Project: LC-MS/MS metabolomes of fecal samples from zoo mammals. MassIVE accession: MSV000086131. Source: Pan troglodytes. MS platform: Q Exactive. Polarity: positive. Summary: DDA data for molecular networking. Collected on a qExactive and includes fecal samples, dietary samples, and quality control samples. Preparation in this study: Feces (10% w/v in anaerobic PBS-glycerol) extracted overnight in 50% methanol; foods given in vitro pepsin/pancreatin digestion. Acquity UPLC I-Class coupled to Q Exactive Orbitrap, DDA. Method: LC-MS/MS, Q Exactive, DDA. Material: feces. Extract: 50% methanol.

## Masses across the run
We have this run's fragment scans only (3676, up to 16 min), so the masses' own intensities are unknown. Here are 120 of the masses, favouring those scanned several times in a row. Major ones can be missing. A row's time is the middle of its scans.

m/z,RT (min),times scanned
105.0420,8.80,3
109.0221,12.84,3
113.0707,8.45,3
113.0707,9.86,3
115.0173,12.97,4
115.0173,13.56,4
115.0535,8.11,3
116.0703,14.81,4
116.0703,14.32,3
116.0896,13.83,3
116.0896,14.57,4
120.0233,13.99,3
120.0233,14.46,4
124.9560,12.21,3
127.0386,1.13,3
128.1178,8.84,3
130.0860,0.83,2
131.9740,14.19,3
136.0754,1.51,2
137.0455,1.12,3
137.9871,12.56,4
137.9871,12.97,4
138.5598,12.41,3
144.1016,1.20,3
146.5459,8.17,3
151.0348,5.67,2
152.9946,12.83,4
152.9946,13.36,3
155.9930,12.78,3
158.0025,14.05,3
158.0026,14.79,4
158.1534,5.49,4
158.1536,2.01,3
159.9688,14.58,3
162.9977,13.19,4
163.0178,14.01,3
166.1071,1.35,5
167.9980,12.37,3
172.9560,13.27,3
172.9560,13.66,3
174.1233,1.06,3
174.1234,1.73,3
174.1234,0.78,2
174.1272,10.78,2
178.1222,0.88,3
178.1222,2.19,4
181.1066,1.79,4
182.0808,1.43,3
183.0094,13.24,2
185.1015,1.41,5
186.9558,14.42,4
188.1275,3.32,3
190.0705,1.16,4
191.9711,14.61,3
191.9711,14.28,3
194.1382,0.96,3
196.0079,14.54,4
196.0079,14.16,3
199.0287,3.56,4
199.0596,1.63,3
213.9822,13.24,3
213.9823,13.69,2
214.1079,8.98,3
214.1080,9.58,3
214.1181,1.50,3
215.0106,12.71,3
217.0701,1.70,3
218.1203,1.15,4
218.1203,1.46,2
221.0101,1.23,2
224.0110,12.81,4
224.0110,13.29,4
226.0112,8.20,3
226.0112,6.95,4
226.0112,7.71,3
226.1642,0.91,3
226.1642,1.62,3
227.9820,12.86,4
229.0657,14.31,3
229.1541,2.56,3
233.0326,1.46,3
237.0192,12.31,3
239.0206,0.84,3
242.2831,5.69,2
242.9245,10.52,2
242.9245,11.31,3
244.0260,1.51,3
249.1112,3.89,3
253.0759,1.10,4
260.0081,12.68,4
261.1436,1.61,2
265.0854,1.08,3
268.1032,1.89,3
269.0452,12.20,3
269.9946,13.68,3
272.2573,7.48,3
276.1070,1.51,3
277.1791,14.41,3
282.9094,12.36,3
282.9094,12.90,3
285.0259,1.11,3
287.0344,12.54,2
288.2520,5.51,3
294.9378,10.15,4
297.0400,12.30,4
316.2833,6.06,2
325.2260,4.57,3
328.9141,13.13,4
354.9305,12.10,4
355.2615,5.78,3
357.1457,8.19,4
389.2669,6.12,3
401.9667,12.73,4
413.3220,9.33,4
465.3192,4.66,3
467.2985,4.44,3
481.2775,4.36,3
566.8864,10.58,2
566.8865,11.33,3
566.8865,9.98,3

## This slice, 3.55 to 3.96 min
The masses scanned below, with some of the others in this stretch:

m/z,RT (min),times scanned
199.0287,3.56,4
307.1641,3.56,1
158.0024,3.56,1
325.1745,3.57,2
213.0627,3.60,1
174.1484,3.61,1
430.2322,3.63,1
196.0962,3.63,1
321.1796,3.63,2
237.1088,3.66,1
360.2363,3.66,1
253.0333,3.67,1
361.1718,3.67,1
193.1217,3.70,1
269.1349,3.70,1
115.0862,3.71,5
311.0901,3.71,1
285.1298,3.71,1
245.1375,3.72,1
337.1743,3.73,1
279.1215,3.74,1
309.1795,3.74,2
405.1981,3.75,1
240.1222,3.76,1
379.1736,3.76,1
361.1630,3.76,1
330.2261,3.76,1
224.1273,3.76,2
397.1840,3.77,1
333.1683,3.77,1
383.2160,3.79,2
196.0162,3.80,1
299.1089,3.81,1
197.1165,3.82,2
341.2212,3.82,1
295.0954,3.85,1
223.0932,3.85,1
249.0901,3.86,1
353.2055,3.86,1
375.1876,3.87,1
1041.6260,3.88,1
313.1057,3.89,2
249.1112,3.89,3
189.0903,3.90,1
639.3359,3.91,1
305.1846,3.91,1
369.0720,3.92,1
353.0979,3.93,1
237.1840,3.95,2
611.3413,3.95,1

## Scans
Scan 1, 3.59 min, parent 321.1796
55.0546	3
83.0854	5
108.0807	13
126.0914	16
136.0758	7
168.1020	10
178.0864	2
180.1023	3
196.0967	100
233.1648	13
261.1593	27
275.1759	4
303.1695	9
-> Best ion formula, uncertain: C17H25N2O4+.
Annotated peaks:
83.0854 C6H11+
108.0807 C7H10N+
126.0914 C7H12NO+
136.0758 C8H10NO+
168.1020 C9H14NO2+
196.0967 C10H14NO3+
233.1648 C14H21N2O+ loss of C3H4O3
261.1593 C15H21N2O2+ loss of C2H4O2
275.1759 C16H23N2O2+ loss of CH2O2
303.1695 C17H23N2O3+ loss of H2O

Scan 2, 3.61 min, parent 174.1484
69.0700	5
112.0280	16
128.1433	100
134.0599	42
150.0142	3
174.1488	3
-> [M+H]+ of C9H19NO2; best candidate, uncertain: 2-Aminononanoic acid, CCCCCCCC(N)C(=O)O. Likely class: Carboxylic acids and derivatives.
Ranked candidates for C9H19NO2 [M+H]+:
2-Aminononanoic acid, CCCCCCCC(N)C(=O)O 68%
2-Amino-7-methyloctanoic acid, CC(C)CCCCC(N)C(=O)O 4%
none of these 28%
Annotated peaks:
69.0700 C5H9+
128.1433 C8H18N+ loss of CH2O2
174.1488 C9H20NO2+ (precursor)

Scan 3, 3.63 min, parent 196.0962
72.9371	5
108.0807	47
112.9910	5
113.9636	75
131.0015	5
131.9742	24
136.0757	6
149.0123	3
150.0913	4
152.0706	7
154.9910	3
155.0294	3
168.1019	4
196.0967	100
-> Best ion formula, uncertain: C10H14NO3+. Another ion of the same compound would help confirm this.

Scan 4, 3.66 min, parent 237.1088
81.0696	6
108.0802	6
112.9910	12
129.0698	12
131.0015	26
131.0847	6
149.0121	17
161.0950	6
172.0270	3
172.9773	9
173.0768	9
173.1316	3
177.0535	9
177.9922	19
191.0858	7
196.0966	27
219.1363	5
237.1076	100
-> Fragments with one fitting formula: 108.0802 C7H10N+, 81.0696 C6H9+.

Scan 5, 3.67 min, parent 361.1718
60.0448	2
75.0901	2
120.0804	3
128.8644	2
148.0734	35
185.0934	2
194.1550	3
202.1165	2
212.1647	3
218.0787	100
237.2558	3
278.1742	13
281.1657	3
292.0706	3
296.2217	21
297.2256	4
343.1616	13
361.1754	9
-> Best ion formula, uncertain: C17H26N2NaO5+. Another ion of the same compound would help confirm this.
Annotated peaks:
148.0734 C7H11NNaO+
218.0787 C10H13NNaO3+
278.1742 C16H24NO3+ loss of CH2NNaO2
343.1616 C17H24N2NaO4+ loss of H2O
361.1754 C17H26N2NaO5+ (precursor)

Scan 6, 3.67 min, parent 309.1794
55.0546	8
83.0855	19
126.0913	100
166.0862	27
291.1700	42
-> Formula C16H24N2O4 ([M+H]+), rings plus double bonds: 6. No structure assigned.
Annotated peaks:
55.0546 C4H7+
83.0855 C6H11+
126.0913 C7H12NO+
166.0862 C9H12NO2+
291.1700 C16H23N2O3+ loss of H2O

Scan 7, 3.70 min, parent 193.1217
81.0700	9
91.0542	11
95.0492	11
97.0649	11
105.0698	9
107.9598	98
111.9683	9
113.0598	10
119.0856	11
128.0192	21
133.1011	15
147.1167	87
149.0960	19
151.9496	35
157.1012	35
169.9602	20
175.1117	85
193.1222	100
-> Composition C12H17O2+; not identified further.
Annotated peaks:
81.0700 C6H9+
91.0542 C7H7+
95.0492 C6H7O+ loss of C6H10O
97.0649 C6H9O+ loss of C6H8O
105.0698 C8H9+ loss of C4H8O2
113.0598 C6H9O2+ loss of C6H8
119.0856 C9H11+ loss of C3H6O2
133.1011 C10H13+ loss of C2H4O2
147.1167 C11H15+ loss of CH2O2
149.0960 C10H13O+ loss of C2H4O
157.1012 C12H13+ loss of 2 H2O
175.1117 C12H15O+ loss of H2O
193.1222 C12H17O2+ (precursor)

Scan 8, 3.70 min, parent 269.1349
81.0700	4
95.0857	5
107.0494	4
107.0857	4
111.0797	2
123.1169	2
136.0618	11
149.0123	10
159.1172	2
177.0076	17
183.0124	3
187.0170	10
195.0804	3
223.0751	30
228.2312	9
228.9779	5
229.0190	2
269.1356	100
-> Fragments with one fitting formula: 159.1172 C12H15+, 136.0618 C5H6N5+, 123.1169 C9H15+, 107.0857 C8H11+, 95.0857 C7H11+, 81.0700 C6H9+. Possible markers: 136.0618 (protonated adenine).

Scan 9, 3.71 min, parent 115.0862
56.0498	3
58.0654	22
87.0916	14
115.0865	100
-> [M+H]+ of C5H10N2O; best candidate, uncertain: 1,3-Dimethyl-2-imidazolidinone, CN1CCN(C)C1=O.
Ranked candidates for C5H10N2O [M+H]+:
1,3-Dimethyl-2-imidazolidinone, CN1CCN(C)C1=O 68%
1-methylpiperazin-2-one, CN1CCNCC1=O 7%
none of these 25%
Annotated peaks:
56.0498 C3H6N+ loss of C2H5NO
58.0654 C3H8N+ loss of C2H3NO
87.0916 C4H11N2+ loss of CO
115.0865 C5H11N2O+ (precursor)

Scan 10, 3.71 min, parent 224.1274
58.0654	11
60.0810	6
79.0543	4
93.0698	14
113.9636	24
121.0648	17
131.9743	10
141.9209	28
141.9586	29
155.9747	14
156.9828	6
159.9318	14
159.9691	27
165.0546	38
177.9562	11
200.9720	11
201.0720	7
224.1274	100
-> Best ion formula, uncertain: C12H18NO3+. This spectrum alone may not be enough to confirm it.

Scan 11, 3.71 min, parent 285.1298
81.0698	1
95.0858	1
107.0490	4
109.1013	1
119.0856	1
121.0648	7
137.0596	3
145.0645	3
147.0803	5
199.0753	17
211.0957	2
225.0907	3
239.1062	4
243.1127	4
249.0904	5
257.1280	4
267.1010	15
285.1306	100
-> Probably not a sample metabolite as such: calcium adduct ion, CaC12H25N2OS+.

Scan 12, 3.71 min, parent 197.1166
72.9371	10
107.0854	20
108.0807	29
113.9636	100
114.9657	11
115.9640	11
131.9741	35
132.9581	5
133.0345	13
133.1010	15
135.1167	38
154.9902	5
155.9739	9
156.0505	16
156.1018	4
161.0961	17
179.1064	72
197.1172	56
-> Composition C11H17O3+; not identified further.

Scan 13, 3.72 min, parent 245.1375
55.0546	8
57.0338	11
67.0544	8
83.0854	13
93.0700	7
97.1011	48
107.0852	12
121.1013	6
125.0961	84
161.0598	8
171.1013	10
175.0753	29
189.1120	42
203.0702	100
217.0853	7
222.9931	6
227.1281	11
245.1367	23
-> Composition C12H21O5+; not identified further.
Annotated peaks:
55.0546 C4H7+
57.0338 C3H5O+
67.0544 C5H7+
83.0854 C6H11+
93.0700 C7H9+
97.1011 C7H13+
107.0852 C8H11+
121.1013 C9H13+
125.0961 C8H13O+
161.0598 C10H9O2+
171.1013 C9H15O3+ loss of C3H6O2
175.0753 C11H11O2+
189.1120 C9H17O4+ loss of C3H4O
227.1281 C12H19O4+ loss of H2O
245.1367 C12H21O5+ (precursor)

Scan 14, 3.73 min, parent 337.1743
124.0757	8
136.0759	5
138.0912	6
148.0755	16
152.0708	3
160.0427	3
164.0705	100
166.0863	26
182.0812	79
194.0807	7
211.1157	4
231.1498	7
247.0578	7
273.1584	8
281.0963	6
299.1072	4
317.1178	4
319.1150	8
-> C17H25N2O5+; most likely C17H24N2O5 as [M+H]+. No structure assigned.
Annotated peaks:
124.0757 C7H10NO+
136.0759 C8H10NO+
138.0912 C8H12NO+
148.0755 C9H10NO+
164.0705 C9H10NO2+
166.0863 C9H12NO2+
182.0812 C9H12NO3+
194.0807 C10H12NO3+
231.1498 C14H19N2O+

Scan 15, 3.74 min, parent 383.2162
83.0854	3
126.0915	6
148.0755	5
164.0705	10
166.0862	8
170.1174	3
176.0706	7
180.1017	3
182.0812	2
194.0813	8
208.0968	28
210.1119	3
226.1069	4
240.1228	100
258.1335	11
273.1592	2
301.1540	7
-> Best ion formula, uncertain: C19H31N2O6+.
Annotated peaks:
126.0915 C7H12NO+
148.0755 C9H10NO+
164.0705 C9H10NO2+
166.0862 C9H12NO2+
176.0706 C10H10NO2+
194.0813 C10H12NO3+
208.0968 C11H14NO3+
226.1069 C11H16NO4+
240.1228 C12H18NO4+
258.1335 C12H20NO5+
301.1540 C17H21N2O3+

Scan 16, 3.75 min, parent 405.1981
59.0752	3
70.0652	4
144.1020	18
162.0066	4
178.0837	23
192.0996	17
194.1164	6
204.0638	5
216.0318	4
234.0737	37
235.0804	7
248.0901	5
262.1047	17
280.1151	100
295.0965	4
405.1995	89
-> Best ion formula, uncertain: C19H30N2NaO6+. Another ion of the same compound would help confirm this.
Annotated peaks:
144.1020 C7H14NO2+
178.0837 C8H13NNaO2+
192.0996 C9H15NNaO2+
204.0638 C9H11NNaO3+
234.0737 C10H13NNaO4+
248.0901 C11H15NNaO4+
262.1047 C12H17NNaO4+
280.1151 C12H19NNaO5+
405.1995 C19H30N2NaO6+ (precursor)

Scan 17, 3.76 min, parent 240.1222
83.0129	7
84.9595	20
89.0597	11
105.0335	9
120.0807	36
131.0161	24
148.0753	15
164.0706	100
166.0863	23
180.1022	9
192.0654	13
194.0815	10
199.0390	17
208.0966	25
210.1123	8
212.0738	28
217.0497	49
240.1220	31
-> C12H18NO4+; most likely C12H17NO4 as [M+H]+. No structure assigned.
Annotated peaks:
83.0129 C4H3O2+
89.0597 C4H9O2+
105.0335 C7H5O+
120.0807 C8H10N+
148.0753 C9H10NO+ loss of C3H8O3
164.0706 C9H10NO2+ loss of C3H8O2
166.0863 C9H12NO2+ loss of C3H6O2
180.1022 C10H14NO2+ loss of C2H4O2
192.0654 C10H10NO3+
194.0815 C10H12NO3+ loss of C2H6O
208.0966 C11H14NO3+ loss of CH4O
210.1123 C11H16NO3+ loss of CH2O
240.1220 C12H18NO4+ (precursor)

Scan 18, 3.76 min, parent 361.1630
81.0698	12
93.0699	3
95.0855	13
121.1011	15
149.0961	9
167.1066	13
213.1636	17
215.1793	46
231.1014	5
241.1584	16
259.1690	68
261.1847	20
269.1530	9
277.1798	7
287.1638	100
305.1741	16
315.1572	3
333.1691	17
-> Composition C20H25O6+; not identified further.
Annotated peaks:
81.0698 C6H9+
95.0855 C7H11+
121.1011 C9H13+
149.0961 C10H13O+
167.1066 C10H15O2+
213.1636 C16H21+
215.1793 C16H23+
231.1014 C14H15O3+
241.1584 C17H21O+
259.1690 C17H23O2+
261.1847 C17H25O2+ loss of C3O4
269.1530 C18H21O2+ loss of C2H4O4
277.1798 C17H25O3+ loss of C3O3
287.1638 C18H23O3+ loss of C2H2O3
305.1741 C18H25O4+ loss of C2O2
333.1691 C19H25O5+ loss of CO

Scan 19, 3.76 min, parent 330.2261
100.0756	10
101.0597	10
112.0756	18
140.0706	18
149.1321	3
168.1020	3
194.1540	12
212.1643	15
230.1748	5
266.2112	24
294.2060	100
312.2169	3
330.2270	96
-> C17H32NO5+; most likely C17H31NO5 as [M+H]+. No structure assigned. Likely class: Fatty Acyls.
Annotated peaks:
100.0756 C5H10NO+
101.0597 C5H9O2+
112.0756 C6H10NO+
140.0706 C7H10NO2+
194.1540 C12H20NO+
212.1643 C12H22NO2+
230.1748 C12H24NO3+
266.2112 C16H28NO2+ loss of CH2O2 + H2O
294.2060 C17H28NO3+ loss of 2 H2O
330.2270 C17H32NO5+ (precursor)

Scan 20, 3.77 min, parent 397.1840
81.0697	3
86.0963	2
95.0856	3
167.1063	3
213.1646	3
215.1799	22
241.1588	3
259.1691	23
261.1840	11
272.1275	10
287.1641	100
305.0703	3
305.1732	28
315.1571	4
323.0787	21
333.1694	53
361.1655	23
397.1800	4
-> C20H29O8+; most likely C20H28O8 as [M+H]+. No structure assigned.
Annotated peaks:
215.1799 C16H23+
259.1691 C17H23O2+
261.1840 C17H25O2+
287.1641 C18H23O3+
333.1694 C19H25O5+ loss of CH2O2 + H2O
361.1655 C20H25O6+ loss of 2 H2O

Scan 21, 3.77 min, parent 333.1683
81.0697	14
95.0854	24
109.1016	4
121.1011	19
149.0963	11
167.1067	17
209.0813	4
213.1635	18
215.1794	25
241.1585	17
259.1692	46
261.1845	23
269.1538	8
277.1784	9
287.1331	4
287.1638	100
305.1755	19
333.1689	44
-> Composition C19H25O5+; not identified further.
Annotated peaks:
81.0697 C6H9+
95.0854 C7H11+
121.1011 C9H13+
149.0963 C10H13O+
167.1067 C10H15O2+
209.0813 C11H13O4+
213.1635 C16H21+
215.1794 C16H23+
241.1585 C17H21O+ loss of C2H4O4
259.1692 C17H23O2+ loss of C2H2O3
261.1845 C17H25O2+ loss of C2O3
269.1538 C18H21O2+ loss of CH2O2 + H2O
287.1638 C18H23O3+ loss of CH2O2
305.1755 C18H25O4+ loss of CO
333.1689 C19H25O5+ (precursor)

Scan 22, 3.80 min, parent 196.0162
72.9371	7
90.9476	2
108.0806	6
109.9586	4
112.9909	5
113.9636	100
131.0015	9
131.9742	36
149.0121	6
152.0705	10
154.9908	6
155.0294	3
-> Probably not a sample metabolite as such: iron adduct ion, FeC6H10N3O+.

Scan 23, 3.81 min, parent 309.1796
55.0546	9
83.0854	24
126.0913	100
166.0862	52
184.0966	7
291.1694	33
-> Ion C16H25N2O4+; neutral C16H24N2O4, RDBE 6; structure open.
Annotated peaks:
55.0546 C4H7+
83.0854 C6H11+
126.0913 C7H12NO+
166.0862 C9H12NO2+
184.0966 C9H14NO3+
291.1694 C16H23N2O3+ loss of H2O

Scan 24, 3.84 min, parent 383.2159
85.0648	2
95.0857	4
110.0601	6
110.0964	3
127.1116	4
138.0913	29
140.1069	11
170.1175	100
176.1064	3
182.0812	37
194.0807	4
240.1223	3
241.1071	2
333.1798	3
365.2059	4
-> C19H31N2O6+; most likely C19H30N2O6 as [M+H]+. No structure assigned.
Annotated peaks:
110.0601 C6H8NO+
127.1116 C8H15O+
138.0913 C8H12NO+
140.1069 C8H14NO+
170.1175 C9H16NO2+
182.0812 C9H12NO3+

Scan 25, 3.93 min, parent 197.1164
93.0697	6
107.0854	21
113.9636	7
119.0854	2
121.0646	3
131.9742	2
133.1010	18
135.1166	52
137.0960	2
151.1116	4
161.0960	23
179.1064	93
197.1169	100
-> [M+H]+, C11H16O3, CC1(C)CC(O)CC2(C)OC(=O)C=C12, Loliolide [level 2]. Class: Benzofurans.
Annotated peaks:
93.0697 C7H9+
107.0854 C8H11+ loss of C3H6O3
119.0854 C9H11+ loss of C2H6O3
121.0646 C8H9O+ loss of C3H8O2
133.1010 C10H13+ loss of CH2O2 + H2O
135.1166 C10H15+ loss of CH2O3
137.0960 C9H13O+ loss of C2H4O2
151.1116 C10H15O+ loss of CH2O2
161.0960 C11H13O+ loss of 2 H2O
179.1064 C11H15O2+ loss of H2O
197.1169 C11H17O3+ (precursor)

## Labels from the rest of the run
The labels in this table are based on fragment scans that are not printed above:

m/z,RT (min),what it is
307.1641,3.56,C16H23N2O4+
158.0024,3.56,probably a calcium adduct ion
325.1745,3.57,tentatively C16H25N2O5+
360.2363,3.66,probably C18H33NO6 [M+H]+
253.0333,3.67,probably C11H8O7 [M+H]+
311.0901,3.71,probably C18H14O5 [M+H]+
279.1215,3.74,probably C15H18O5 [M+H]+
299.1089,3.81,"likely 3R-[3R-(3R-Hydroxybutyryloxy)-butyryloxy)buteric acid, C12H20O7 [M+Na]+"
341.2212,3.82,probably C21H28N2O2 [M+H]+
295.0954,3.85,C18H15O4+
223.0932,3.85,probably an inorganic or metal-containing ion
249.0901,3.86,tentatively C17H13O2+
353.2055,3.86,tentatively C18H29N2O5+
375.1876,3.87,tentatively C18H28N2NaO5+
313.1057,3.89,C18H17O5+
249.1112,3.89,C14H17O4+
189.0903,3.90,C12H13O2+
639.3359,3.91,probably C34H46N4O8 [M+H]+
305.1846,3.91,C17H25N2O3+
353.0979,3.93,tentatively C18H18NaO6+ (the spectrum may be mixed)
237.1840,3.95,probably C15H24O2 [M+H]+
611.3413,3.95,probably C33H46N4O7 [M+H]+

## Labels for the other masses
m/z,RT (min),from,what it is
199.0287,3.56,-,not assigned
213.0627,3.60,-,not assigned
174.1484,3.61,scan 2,"tentatively 2-Aminononanoic acid, C9H19NO2 [M+H]+"
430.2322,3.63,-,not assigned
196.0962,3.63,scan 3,tentatively C10H14NO3+
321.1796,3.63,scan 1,tentatively C17H25N2O4+
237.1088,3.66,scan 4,not assigned
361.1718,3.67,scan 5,tentatively C17H26N2NaO5+
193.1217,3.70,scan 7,C12H17O2+
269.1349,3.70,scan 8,not assigned
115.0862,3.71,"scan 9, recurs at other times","tentatively 1,3-Dimethyl-2-imidazolidinone, C5H10N2O [M+H]+ (perhaps background, or a peak's tail)"
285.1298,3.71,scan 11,probably a calcium adduct ion
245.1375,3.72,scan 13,C12H21O5+
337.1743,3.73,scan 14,probably C17H24N2O5 [M+H]+
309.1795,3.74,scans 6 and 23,probably C16H24N2O4 [M+H]+
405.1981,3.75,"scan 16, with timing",probably [M+Na]+ of the molecule that gives 383.2160 (C19H30N2O6)
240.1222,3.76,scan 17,probably C12H17NO4 [M+H]+
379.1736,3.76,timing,probably [M+H-H2O]+ of the molecule that gives 397.1840 (C20H28O8)
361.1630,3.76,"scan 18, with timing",probably [M+H-2H2O]+ of the molecule that gives 397.1840 (C20H28O8)
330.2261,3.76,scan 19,probably C17H31NO5 [M+H]+
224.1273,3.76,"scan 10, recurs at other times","tentatively C12H18NO3+ (perhaps background, or a peak's tail)"
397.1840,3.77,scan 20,probably C20H28O8 [M+H]+
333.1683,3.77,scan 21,C19H25O5+
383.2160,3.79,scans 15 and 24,probably C19H30N2O6 [M+H]+
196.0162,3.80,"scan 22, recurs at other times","probably an iron adduct ion (perhaps background, or a peak's tail)"
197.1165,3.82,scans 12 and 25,"putatively Loliolide, C11H16O3 [M+H]+"
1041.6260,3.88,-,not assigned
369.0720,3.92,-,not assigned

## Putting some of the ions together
- At 3.77 min, 3 masses probably come from one molecule, C20H28O8: 397.1840 [M+H]+, 379.1736 [M+H-H2O]+ and 361.1630 [M+H-2H2O]+.
- At 3.79 min, 2 masses probably come from one molecule, C19H30N2O6: 383.2160 [M+H]+ and 405.1981 [M+Na]+.